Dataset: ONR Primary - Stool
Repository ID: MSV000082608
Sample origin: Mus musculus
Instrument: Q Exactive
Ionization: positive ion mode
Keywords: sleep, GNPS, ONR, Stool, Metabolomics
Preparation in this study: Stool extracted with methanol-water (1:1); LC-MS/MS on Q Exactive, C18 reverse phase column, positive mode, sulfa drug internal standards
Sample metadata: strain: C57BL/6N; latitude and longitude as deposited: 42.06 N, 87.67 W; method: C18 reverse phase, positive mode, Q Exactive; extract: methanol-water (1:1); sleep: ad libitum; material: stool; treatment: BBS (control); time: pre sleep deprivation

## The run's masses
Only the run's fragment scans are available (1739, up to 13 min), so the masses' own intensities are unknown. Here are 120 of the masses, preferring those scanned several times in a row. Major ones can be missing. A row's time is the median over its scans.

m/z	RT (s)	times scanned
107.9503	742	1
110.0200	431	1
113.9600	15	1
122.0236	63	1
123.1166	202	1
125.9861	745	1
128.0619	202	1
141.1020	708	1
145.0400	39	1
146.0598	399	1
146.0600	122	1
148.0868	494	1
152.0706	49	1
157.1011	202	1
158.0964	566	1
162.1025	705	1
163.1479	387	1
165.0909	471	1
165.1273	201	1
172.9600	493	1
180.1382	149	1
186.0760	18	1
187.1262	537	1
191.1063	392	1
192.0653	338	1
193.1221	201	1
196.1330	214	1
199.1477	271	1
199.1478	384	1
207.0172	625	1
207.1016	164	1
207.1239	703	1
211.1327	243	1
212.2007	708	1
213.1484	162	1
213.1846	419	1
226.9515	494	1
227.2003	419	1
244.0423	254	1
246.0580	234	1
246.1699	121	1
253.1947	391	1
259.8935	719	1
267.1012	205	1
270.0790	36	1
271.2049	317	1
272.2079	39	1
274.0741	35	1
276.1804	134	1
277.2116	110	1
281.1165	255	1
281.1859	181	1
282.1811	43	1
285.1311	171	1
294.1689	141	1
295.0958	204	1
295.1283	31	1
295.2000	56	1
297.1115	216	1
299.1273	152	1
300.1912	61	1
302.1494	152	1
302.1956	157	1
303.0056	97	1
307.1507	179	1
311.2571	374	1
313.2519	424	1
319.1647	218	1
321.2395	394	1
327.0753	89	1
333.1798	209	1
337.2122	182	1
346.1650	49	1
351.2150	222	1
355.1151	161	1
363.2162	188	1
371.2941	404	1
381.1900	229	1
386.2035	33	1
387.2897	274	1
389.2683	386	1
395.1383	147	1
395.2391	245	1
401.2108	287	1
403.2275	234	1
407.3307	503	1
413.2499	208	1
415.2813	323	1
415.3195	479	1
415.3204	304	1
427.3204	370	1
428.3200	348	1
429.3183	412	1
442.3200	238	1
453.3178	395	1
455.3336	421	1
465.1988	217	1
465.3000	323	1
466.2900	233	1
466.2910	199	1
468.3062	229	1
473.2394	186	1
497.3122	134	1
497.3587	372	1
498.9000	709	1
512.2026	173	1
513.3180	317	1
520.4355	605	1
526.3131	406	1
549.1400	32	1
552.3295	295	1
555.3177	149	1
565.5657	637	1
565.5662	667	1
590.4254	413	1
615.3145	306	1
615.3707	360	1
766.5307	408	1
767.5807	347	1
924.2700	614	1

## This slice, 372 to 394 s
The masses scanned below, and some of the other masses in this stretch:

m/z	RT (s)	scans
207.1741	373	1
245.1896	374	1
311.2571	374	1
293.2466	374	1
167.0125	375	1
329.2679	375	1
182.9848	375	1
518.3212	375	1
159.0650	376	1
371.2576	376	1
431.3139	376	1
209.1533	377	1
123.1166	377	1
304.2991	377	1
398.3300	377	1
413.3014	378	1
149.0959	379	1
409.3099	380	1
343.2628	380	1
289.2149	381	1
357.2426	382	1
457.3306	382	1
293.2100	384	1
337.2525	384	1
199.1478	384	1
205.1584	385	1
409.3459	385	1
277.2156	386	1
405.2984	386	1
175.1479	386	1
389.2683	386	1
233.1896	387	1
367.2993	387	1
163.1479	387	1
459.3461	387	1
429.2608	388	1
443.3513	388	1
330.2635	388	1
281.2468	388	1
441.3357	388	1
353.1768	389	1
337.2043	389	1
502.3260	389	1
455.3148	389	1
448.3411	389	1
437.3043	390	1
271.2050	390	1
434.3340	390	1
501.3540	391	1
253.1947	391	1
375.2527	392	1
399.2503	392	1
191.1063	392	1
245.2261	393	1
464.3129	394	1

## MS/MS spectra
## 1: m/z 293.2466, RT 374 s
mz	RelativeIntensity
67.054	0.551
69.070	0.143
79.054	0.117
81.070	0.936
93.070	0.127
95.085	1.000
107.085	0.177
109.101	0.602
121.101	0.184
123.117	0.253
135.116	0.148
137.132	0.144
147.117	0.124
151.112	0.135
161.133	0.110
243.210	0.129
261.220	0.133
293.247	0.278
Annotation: A weak lead: FA 18:3 methyl ester, C19H32O2, [M+H]+. Estimated probability 0.84.
Fragment ions: 293.247 C19H33O2+ precursor; 261.220 C18H29O+; 243.210 C18H27+; 161.133 C12H17+; 151.112 C10H15O+; 147.117 C11H15+; 137.132 C10H17+; 135.116 C10H15+; 123.117 C9H15+; 121.101 C9H13+; 109.101 C8H13+; 107.085 C8H11+; 95.085 C7H11+; 93.070 C7H9+; 81.070 C6H9+; 79.054 C6H7+; 69.070 C5H9+; 67.054 C5H7+

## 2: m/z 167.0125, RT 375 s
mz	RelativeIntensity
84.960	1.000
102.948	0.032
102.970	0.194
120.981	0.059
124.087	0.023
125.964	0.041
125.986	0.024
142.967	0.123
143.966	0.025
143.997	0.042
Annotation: Likely inorganic or metal-containing ion. Estimated probability 0.80.

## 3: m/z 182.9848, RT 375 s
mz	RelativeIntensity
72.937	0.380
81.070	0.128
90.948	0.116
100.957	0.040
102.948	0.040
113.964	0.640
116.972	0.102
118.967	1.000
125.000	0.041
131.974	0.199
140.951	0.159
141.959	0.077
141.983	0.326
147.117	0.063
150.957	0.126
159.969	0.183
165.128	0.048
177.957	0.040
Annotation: Likely inorganic or metal-containing ion. Estimated probability 0.80.

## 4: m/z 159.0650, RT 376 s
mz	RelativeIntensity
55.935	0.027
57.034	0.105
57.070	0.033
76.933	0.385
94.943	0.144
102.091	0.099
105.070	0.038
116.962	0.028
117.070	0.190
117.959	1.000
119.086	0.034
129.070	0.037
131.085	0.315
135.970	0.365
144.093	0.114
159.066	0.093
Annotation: Likely inorganic or metal-containing ion. A better scan would help confirm this. Estimated probability 0.78.

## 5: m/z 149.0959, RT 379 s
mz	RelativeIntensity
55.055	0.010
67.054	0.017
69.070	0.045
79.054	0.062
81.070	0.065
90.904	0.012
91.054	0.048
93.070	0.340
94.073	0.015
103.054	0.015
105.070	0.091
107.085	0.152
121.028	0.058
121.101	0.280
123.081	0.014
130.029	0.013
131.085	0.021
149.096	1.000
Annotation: Composition C10H13O+; not identified further. Estimated probability 1.00.
Fragment ions: 149.096 C10H13O+ precursor; 131.085 C10H11+; 123.081 C8H11O+; 121.101 C9H13+; 107.085 C8H11+; 105.070 C8H9+; 103.054 C8H7+; 93.070 C7H9+; 91.054 C7H7+; 81.070 C6H9+; 79.054 C6H7+; 69.070 C5H9+; 67.054 C5H7+

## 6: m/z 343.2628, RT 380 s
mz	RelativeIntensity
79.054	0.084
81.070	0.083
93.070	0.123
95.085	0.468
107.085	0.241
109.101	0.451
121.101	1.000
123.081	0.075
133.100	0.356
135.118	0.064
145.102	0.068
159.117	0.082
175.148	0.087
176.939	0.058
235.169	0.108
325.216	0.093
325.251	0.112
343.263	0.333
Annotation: Tentative composition C23H35O2+. Estimated probability 0.69.
Fragment ions: 343.263 C23H35O2+ precursor; 325.251 C23H33O+; 235.169 C15H23O2+; 175.148 C13H19+; 159.117 C12H15+; 145.102 C11H13+; 135.118 C10H15+; 133.100 C10H13+; 123.081 C8H11O+; 121.101 C9H13+; 109.101 C8H13+; 107.085 C8H11+; 95.085 C7H11+; 93.070 C7H9+; 81.070 C6H9+; 79.054 C6H7+

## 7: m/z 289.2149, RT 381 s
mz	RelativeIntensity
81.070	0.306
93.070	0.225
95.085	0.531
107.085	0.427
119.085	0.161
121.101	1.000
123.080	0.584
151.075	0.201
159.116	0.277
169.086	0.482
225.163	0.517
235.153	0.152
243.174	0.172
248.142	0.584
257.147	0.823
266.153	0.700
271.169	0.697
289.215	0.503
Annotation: Tentative composition C19H29O2+. Estimated probability 0.70.
Fragment ions: 289.215 C19H29O2+ precursor; 243.174 C17H23O+; 225.163 C17H21+; 159.116 C12H15+; 151.075 C9H11O2+; 123.080 C8H11O+; 121.101 C9H13+; 119.085 C9H11+; 107.085 C8H11+; 95.085 C7H11+; 93.070 C7H9+; 81.070 C6H9+

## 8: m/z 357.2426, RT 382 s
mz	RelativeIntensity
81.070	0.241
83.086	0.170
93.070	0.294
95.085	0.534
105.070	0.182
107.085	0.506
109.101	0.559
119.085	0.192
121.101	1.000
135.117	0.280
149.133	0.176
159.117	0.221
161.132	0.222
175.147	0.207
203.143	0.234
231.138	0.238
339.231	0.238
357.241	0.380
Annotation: Composition C23H33O3+; not identified further. Estimated probability 0.99.
Fragment ions: 357.241 C23H33O3+ precursor; 339.231 C23H31O2+; 231.138 C15H19O2+; 203.143 C14H19O+; 175.147 C13H19+; 161.132 C12H17+; 159.117 C12H15+; 149.133 C11H17+; 135.117 C10H15+; 121.101 C9H13+; 119.085 C9H11+; 109.101 C8H13+; 107.085 C8H11+; 105.070 C8H9+; 95.085 C7H11+; 93.070 C7H9+; 83.086 C6H11+; 81.070 C6H9+

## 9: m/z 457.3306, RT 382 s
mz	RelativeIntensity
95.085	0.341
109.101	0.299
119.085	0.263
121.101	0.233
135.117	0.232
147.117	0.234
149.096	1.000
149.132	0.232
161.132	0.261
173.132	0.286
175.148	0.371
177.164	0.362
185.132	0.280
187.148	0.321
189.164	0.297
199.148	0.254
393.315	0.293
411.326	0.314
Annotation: Level 3: related to the [M+H]+ ion of Betulonic acid, C=C(C)C1CCC2(C(=O)O)CCC3(C)C(CCC4C5(C)CCC(=O)C(C)(C)C5CCC43C)C12, with +O -CH2 (+1.9793 Da). So [M+H]+ of C29H44O4. The link is tentative.
Fragment ions: 411.326 C28H43O2+; 393.315 C28H41O+; 189.164 C14H21+; 187.148 C14H19+; 185.132 C14H17+; 177.164 C13H21+; 175.148 C13H19+; 173.132 C13H17+; 161.132 C12H17+; 149.132 C11H17+; 149.096 C10H13O+; 147.117 C11H15+; 135.117 C10H15+; 121.101 C9H13+; 119.085 C9H11+; 109.101 C8H13+; 95.085 C7H11+

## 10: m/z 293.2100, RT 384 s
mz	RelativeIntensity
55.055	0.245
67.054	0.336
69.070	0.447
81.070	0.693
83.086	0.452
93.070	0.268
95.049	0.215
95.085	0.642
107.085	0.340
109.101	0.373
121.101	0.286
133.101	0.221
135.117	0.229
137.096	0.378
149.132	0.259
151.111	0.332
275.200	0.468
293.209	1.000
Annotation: Lipid FA 18:3;O2 (C18H30O4, [M+H-H2O]+), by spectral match. Compound class: fatty acid.
Fragment ions: 293.209 C18H29O3+ precursor; 275.200 C18H27O2+; 151.111 C10H15O+; 149.132 C11H17+; 137.096 C9H13O+; 135.117 C10H15+; 133.101 C10H13+; 121.101 C9H13+; 109.101 C8H13+; 107.085 C8H11+; 95.085 C7H11+; 95.049 C6H7O+; 93.070 C7H9+; 83.086 C6H11+; 81.070 C6H9+; 69.070 C5H9+; 67.054 C5H7+; 55.055 C4H7+

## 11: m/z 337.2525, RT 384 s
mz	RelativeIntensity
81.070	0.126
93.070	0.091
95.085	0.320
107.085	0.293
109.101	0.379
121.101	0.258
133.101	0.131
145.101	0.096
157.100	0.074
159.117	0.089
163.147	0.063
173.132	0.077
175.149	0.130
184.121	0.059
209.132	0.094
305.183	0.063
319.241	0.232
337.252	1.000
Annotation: Composition C24H33O+; not identified further. Estimated probability 0.99.
Fragment ions: 337.252 C24H33O+ precursor; 319.241 C24H31+; 209.132 C16H17+; 175.149 C13H19+; 173.132 C13H17+; 163.147 C12H19+; 159.117 C12H15+; 157.100 C12H13+; 145.101 C11H13+; 133.101 C10H13+; 121.101 C9H13+; 109.101 C8H13+; 107.085 C8H11+; 95.085 C7H11+; 93.070 C7H9+; 81.070 C6H9+

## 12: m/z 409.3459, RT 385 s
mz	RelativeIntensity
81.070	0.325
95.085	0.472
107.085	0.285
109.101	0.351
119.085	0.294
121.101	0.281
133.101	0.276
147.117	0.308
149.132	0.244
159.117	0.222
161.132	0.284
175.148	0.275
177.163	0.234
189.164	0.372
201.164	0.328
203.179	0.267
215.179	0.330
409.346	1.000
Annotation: Composition C29H45O+; not identified further. Estimated probability 0.91.
Fragment ions: 409.346 C29H45O+ precursor; 215.179 C16H23+; 203.179 C15H23+; 201.164 C15H21+; 189.164 C14H21+; 177.163 C13H21+; 175.148 C13H19+; 161.132 C12H17+; 159.117 C12H15+; 149.132 C11H17+; 147.117 C11H15+; 133.101 C10H13+; 121.101 C9H13+; 119.085 C9H11+; 109.101 C8H13+; 107.085 C8H11+; 95.085 C7H11+; 81.070 C6H9+

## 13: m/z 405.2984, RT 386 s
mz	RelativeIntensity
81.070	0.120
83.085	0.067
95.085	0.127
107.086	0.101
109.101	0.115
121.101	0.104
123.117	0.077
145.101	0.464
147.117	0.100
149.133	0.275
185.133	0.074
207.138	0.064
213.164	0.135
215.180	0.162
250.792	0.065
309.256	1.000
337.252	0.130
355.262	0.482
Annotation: Formula C25H40O4, ion [M+H]+. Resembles methyl (3alpha)-3-hydroxy-12-oxocholan-24-oate (C12(C)C(=O)CC3C(CCC4CC(O)CCC43C)C1CCC2C(C)CCC(=O)OC) but not peak for peak; possibly an isomer. (Lipids and lipid-like molecules / Steroids and steroid derivatives).
Fragment ions: 355.262 C24H35O2+; 337.252 C24H33O+; 309.256 C23H33+; 215.180 C16H23+; 213.164 C16H21+; 149.133 C11H17+; 147.117 C11H15+; 145.101 C11H13+; 121.101 C9H13+; 109.101 C8H13+; 107.086 C8H11+; 95.085 C7H11+; 81.070 C6H9+

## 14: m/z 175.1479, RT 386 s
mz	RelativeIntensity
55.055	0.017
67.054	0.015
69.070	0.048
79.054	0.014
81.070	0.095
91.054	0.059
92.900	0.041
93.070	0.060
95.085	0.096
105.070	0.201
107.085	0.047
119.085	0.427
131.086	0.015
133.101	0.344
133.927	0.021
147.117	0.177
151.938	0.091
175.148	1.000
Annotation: Composition C13H19+; not identified further. Estimated probability 1.00.
Candidates for C13H20O [M+H-H2O]+, with the chance of each: 2,5,5-trimethyl-1,3,6,7-tetrahydronaphthalen-2-ol, CC1(O)CC=C2C(=CCCC2(C)C)C1: 0.12; CC1=CC2=CC(O)CC(C)(C)C2CC1 (in silico): 0.03; something else: 0.85
Fragment ions: 175.148 C13H19+ precursor; 147.117 C11H15+; 133.101 C10H13+; 119.085 C9H11+; 107.085 C8H11+; 105.070 C8H9+; 95.085 C7H11+; 93.070 C7H9+; 91.054 C7H7+; 81.070 C6H9+; 69.070 C5H9+

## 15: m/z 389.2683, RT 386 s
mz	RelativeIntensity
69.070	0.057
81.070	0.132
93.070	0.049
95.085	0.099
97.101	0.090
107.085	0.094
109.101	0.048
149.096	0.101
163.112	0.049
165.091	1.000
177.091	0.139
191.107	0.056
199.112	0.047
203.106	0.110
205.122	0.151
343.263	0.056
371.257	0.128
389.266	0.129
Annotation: Composition C24H37O4+; not identified further. Estimated probability 1.00. Likely class: Prenol lipids.
Fragment ions: 389.266 C24H37O4+ precursor; 371.257 C24H35O3+; 343.263 C23H35O2+; 205.122 C13H17O2+; 203.106 C13H15O2+; 199.112 C14H15O+; 191.107 C12H15O2+; 177.091 C11H13O2+; 165.091 C10H13O2+; 163.112 C11H15O+; 149.096 C10H13O+; 109.101 C8H13+; 107.085 C8H11+; 97.101 C7H13+; 95.085 C7H11+; 93.070 C7H9+; 81.070 C6H9+; 69.070 C5H9+

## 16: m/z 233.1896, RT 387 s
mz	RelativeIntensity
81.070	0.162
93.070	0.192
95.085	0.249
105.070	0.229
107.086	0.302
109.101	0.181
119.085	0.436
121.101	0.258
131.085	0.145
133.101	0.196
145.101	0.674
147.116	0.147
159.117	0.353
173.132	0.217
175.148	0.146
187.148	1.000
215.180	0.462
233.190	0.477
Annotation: Composition C16H25O+; not identified further. Estimated probability 1.00.
Fragment ions: 233.190 C16H25O+ precursor; 215.180 C16H23+; 187.148 C14H19+; 175.148 C13H19+; 173.132 C13H17+; 159.117 C12H15+; 147.116 C11H15+; 145.101 C11H13+; 133.101 C10H13+; 131.085 C10H11+; 121.101 C9H13+; 119.085 C9H11+; 109.101 C8H13+; 107.086 C8H11+; 105.070 C8H9+; 95.085 C7H11+; 93.070 C7H9+; 81.070 C6H9+

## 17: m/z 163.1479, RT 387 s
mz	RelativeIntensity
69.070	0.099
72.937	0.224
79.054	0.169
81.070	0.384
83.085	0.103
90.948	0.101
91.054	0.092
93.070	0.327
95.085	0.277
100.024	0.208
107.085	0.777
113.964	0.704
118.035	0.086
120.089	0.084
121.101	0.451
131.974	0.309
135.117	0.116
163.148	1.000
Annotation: Composition C12H19+; not identified further. Estimated probability 0.99.
Fragment ions: 163.148 C12H19+ precursor; 135.117 C10H15+; 121.101 C9H13+; 107.085 C8H11+; 95.085 C7H11+; 93.070 C7H9+; 91.054 C7H7+; 83.085 C6H11+; 81.070 C6H9+; 79.054 C6H7+; 69.070 C5H9+

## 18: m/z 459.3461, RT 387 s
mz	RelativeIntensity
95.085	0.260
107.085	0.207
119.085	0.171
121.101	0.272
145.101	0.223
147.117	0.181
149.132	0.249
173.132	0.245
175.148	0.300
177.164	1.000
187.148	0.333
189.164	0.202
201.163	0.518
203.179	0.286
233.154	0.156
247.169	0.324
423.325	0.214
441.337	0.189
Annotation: Likely formula C29H46O4 ([M+H]+, ion C29H47O4+). Estimated probability 0.97. Likely class: Prenol lipids.
Fragment ions: 441.337 C29H45O3+; 423.325 C29H43O2+; 247.169 C16H23O2+; 233.154 C15H21O2+; 203.179 C15H23+; 201.163 C15H21+; 189.164 C14H21+; 187.148 C14H19+; 177.164 C13H21+; 175.148 C13H19+; 173.132 C13H17+; 149.132 C11H17+; 147.117 C11H15+; 145.101 C11H13+; 121.101 C9H13+; 119.085 C9H11+; 107.085 C8H11+; 95.085 C7H11+

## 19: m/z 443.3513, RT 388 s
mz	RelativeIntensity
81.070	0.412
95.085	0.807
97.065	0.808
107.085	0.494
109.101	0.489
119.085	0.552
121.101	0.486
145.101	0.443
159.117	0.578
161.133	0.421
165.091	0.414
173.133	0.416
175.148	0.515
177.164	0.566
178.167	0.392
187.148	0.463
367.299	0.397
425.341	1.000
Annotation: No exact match. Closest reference: Betulonic acid, C=C(C)C1CCC2(C(=O)O)CCC3(C)C(CCC4C5(C)CCC(=O)C(C)(C)C5CCC43C)C12 ([M+H]+ 455.3520), shifted by -12.0000 (-C). Ion C29H47O3+, neutral C29H46O3. Treat the relationship as a lead only.
Fragment ions: 425.341 C29H45O2+; 187.148 C14H19+; 177.164 C13H21+; 175.148 C13H19+; 173.133 C13H17+; 161.133 C12H17+; 159.117 C12H15+; 145.101 C11H13+; 121.101 C9H13+; 119.085 C9H11+; 109.101 C8H13+; 107.085 C8H11+; 95.085 C7H11+; 81.070 C6H9+

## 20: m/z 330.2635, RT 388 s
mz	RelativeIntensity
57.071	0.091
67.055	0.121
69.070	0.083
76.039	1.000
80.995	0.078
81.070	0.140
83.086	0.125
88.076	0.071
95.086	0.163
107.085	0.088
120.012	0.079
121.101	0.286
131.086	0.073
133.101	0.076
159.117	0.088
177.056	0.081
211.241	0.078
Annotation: Likely formula C18H35NO4 ([M+H]+, ion C18H36NO4+). Estimated probability 0.93. Likely class: Carboxylic acids and derivatives.
Candidates for C18H35NO4 [M+H]+, with the chance of each: 3-hydroxyhexadecanoyl glycine, CCCCCCCCCCCCCC(O)CC(=O)NCC(=O)O: 0.13; CCCCCCC(O)CCCCCCCCC(=O)NCC(=O)O (in silico): 0.13; O=C(O)CNC(=O)CCCCCCCCCCCCCCCO (in silico): 0.07; something else: 0.67
Fragment ions: 211.241 C15H31+; 159.117 C12H15+; 133.101 C10H13+; 131.086 C10H11+; 121.101 C9H13+; 107.085 C8H11+; 95.086 C7H11+; 88.076 C4H10NO+; 83.086 C6H11+; 81.070 C6H9+; 76.039 C2H6NO2+; 69.070 C5H9+; 67.055 C5H7+; 57.071 C4H9+

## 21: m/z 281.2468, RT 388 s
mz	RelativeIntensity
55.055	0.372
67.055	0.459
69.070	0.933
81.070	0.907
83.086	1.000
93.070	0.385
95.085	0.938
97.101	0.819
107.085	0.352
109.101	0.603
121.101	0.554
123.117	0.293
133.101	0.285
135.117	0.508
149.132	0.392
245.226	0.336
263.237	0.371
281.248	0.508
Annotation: Composition C18H33O2+; not identified further. Estimated probability 1.00. Likely class: Fatty Acyls.
Fragment ions: 281.248 C18H33O2+ precursor; 263.237 C18H31O+; 245.226 C18H29+; 149.132 C11H17+; 135.117 C10H15+; 133.101 C10H13+; 123.117 C9H15+; 121.101 C9H13+; 109.101 C8H13+; 107.085 C8H11+; 97.101 C7H13+; 95.085 C7H11+; 93.070 C7H9+; 83.086 C6H11+; 81.070 C6H9+; 69.070 C5H9+; 67.055 C5H7+; 55.055 C4H7+

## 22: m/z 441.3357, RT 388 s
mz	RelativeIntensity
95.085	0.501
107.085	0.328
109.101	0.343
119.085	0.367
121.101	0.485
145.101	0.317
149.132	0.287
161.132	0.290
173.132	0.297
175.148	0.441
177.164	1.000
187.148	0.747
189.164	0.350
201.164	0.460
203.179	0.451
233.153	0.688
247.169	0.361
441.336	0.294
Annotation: Elutes with scan 18, and the two masses fit one molecule, C29H46O4, as [M+H]+ there and [M+H-H2O]+ here. That would make the ion C29H45O3+.
Fragment ions: 441.336 C29H45O3+ precursor; 233.153 C15H21O2+; 203.179 C15H23+; 201.164 C15H21+; 189.164 C14H21+; 187.148 C14H19+; 177.164 C13H21+; 175.148 C13H19+; 173.132 C13H17+; 161.132 C12H17+; 149.132 C11H17+; 145.101 C11H13+; 121.101 C9H13+; 119.085 C9H11+; 109.101 C8H13+; 107.085 C8H11+; 95.085 C7H11+

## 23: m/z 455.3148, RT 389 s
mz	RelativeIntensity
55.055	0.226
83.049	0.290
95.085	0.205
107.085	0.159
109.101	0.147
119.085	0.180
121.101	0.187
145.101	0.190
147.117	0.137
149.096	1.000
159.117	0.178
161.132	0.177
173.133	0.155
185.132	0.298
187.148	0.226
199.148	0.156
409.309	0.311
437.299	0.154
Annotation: Likely formula C29H42O4 ([M+H]+, ion C29H43O4+). Estimated probability 0.83.
Fragment ions: 409.309 C28H41O2+; 199.148 C15H19+; 187.148 C14H19+; 185.132 C14H17+; 173.133 C13H17+; 161.132 C12H17+; 159.117 C12H15+; 149.096 C10H13O+; 147.117 C11H15+; 145.101 C11H13+; 121.101 C9H13+; 119.085 C9H11+; 109.101 C8H13+; 107.085 C8H11+; 95.085 C7H11+; 83.049 C5H7O+; 55.055 C4H7+

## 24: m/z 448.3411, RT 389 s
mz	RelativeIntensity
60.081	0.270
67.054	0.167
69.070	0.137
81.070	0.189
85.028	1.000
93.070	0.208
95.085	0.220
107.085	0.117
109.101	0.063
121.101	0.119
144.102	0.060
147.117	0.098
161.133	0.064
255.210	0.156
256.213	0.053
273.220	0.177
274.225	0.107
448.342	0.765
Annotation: [M+H]+ of C27H45NO4. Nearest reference: CAR 20:4; the fit is partial. Compound class: acylcarnitine.
Fragment ions: 448.342 C27H46NO4+ precursor; 161.133 C12H17+; 147.117 C11H15+; 144.102 C7H14NO2+; 121.101 C9H13+; 109.101 C8H13+; 107.085 C8H11+; 95.085 C7H11+; 93.070 C7H9+; 85.028 C4H5O2+; 81.070 C6H9+; 69.070 C5H9+; 67.054 C5H7+; 60.081 C3H10N+

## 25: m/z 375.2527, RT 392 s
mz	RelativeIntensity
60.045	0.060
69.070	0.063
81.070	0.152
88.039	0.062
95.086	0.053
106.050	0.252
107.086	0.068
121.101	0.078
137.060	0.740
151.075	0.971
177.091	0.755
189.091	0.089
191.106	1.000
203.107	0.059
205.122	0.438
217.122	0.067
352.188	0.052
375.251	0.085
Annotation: Composition C23H35O4+; not identified further. Estimated probability 1.00.
Fragment ions: 375.251 C23H35O4+ precursor; 217.122 C14H17O2+; 205.122 C13H17O2+; 203.107 C13H15O2+; 191.106 C12H15O2+; 189.091 C12H13O2+; 177.091 C11H13O2+; 151.075 C9H11O2+; 137.060 C8H9O2+; 121.101 C9H13+; 107.086 C8H11+; 95.086 C7H11+; 81.070 C6H9+; 69.070 C5H9+

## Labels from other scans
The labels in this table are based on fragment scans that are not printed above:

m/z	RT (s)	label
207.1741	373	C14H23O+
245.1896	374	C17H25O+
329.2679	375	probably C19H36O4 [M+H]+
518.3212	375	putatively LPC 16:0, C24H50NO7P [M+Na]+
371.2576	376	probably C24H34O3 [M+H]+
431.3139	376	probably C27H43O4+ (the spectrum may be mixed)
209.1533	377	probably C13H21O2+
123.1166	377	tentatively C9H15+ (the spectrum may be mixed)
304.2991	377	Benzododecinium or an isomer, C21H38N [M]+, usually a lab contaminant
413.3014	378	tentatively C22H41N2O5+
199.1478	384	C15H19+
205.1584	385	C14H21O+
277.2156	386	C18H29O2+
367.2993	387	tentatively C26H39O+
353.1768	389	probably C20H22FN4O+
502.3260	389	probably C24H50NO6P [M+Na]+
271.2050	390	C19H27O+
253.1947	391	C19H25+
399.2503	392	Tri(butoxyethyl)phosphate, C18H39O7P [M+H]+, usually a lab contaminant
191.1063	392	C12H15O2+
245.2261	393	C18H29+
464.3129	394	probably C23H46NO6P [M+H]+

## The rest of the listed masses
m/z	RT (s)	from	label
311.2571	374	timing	probably [M+H-H2O]+ of the molecule that gives 329.2679 (C19H36O4)
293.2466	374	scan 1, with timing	tentatively FA 18:3 methyl ester, C19H32O2 [M+H]+, though it may just be [M+H-2H2O]+ of the molecule that gives 329.2679 (C19H36O4)
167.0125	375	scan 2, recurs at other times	probably an inorganic or metal-containing ion (perhaps background, or a peak's tail)
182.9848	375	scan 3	probably an inorganic or metal-containing ion
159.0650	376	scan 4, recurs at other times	probably an inorganic or metal-containing ion (perhaps background, or a peak's tail)
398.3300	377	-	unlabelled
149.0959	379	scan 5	C10H13O+
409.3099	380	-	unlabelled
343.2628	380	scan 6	tentatively C23H35O2+
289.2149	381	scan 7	tentatively C19H29O2+
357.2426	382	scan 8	C23H33O3+
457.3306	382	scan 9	probably C29H44O4 [M+H]+
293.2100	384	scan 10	putatively FA 18:3;O2, C18H30O4 [M+H-H2O]+
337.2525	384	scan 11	C24H33O+
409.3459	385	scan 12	C29H45O+
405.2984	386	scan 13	tentatively methyl (3alpha)-3-hydroxy-12-oxocholan-24-oate or an isomer, C25H40O4 [M+H]+
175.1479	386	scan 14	C13H19+
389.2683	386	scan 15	C24H37O4+
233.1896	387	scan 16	C16H25O+
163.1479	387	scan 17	C12H19+
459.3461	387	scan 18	probably C29H46O4 [M+H]+
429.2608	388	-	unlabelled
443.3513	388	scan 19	probably C29H46O3 [M+H]+
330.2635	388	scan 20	probably C18H35NO4 [M+H]+
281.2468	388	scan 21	C18H33O2+
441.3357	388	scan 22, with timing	probably [M+H-H2O]+ of the molecule that gives 459.3461 (C29H46O4)
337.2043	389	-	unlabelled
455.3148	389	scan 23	probably C29H42O4 [M+H]+
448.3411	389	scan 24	tentatively CAR 20:4 or an isomer, C27H45NO4 [M+H]+
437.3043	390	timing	probably [M+H-H2O]+ of the molecule that gives 455.3148 (C29H42O4)
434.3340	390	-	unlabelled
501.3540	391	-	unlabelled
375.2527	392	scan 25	C23H35O4+

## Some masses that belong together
- At 375 s, 2 masses probably come from one molecule, C19H36O4: 329.2679 [M+H]+ and 311.2571 [M+H-H2O]+.
- At 387 s, 2 masses probably come from one molecule, C29H46O4: 459.3461 [M+H]+ and 441.3357 [M+H-H2O]+.
- At 389 s, 2 masses probably come from one molecule, C29H42O4: 455.3148 [M+H]+ and 437.3043 [M+H-H2O]+.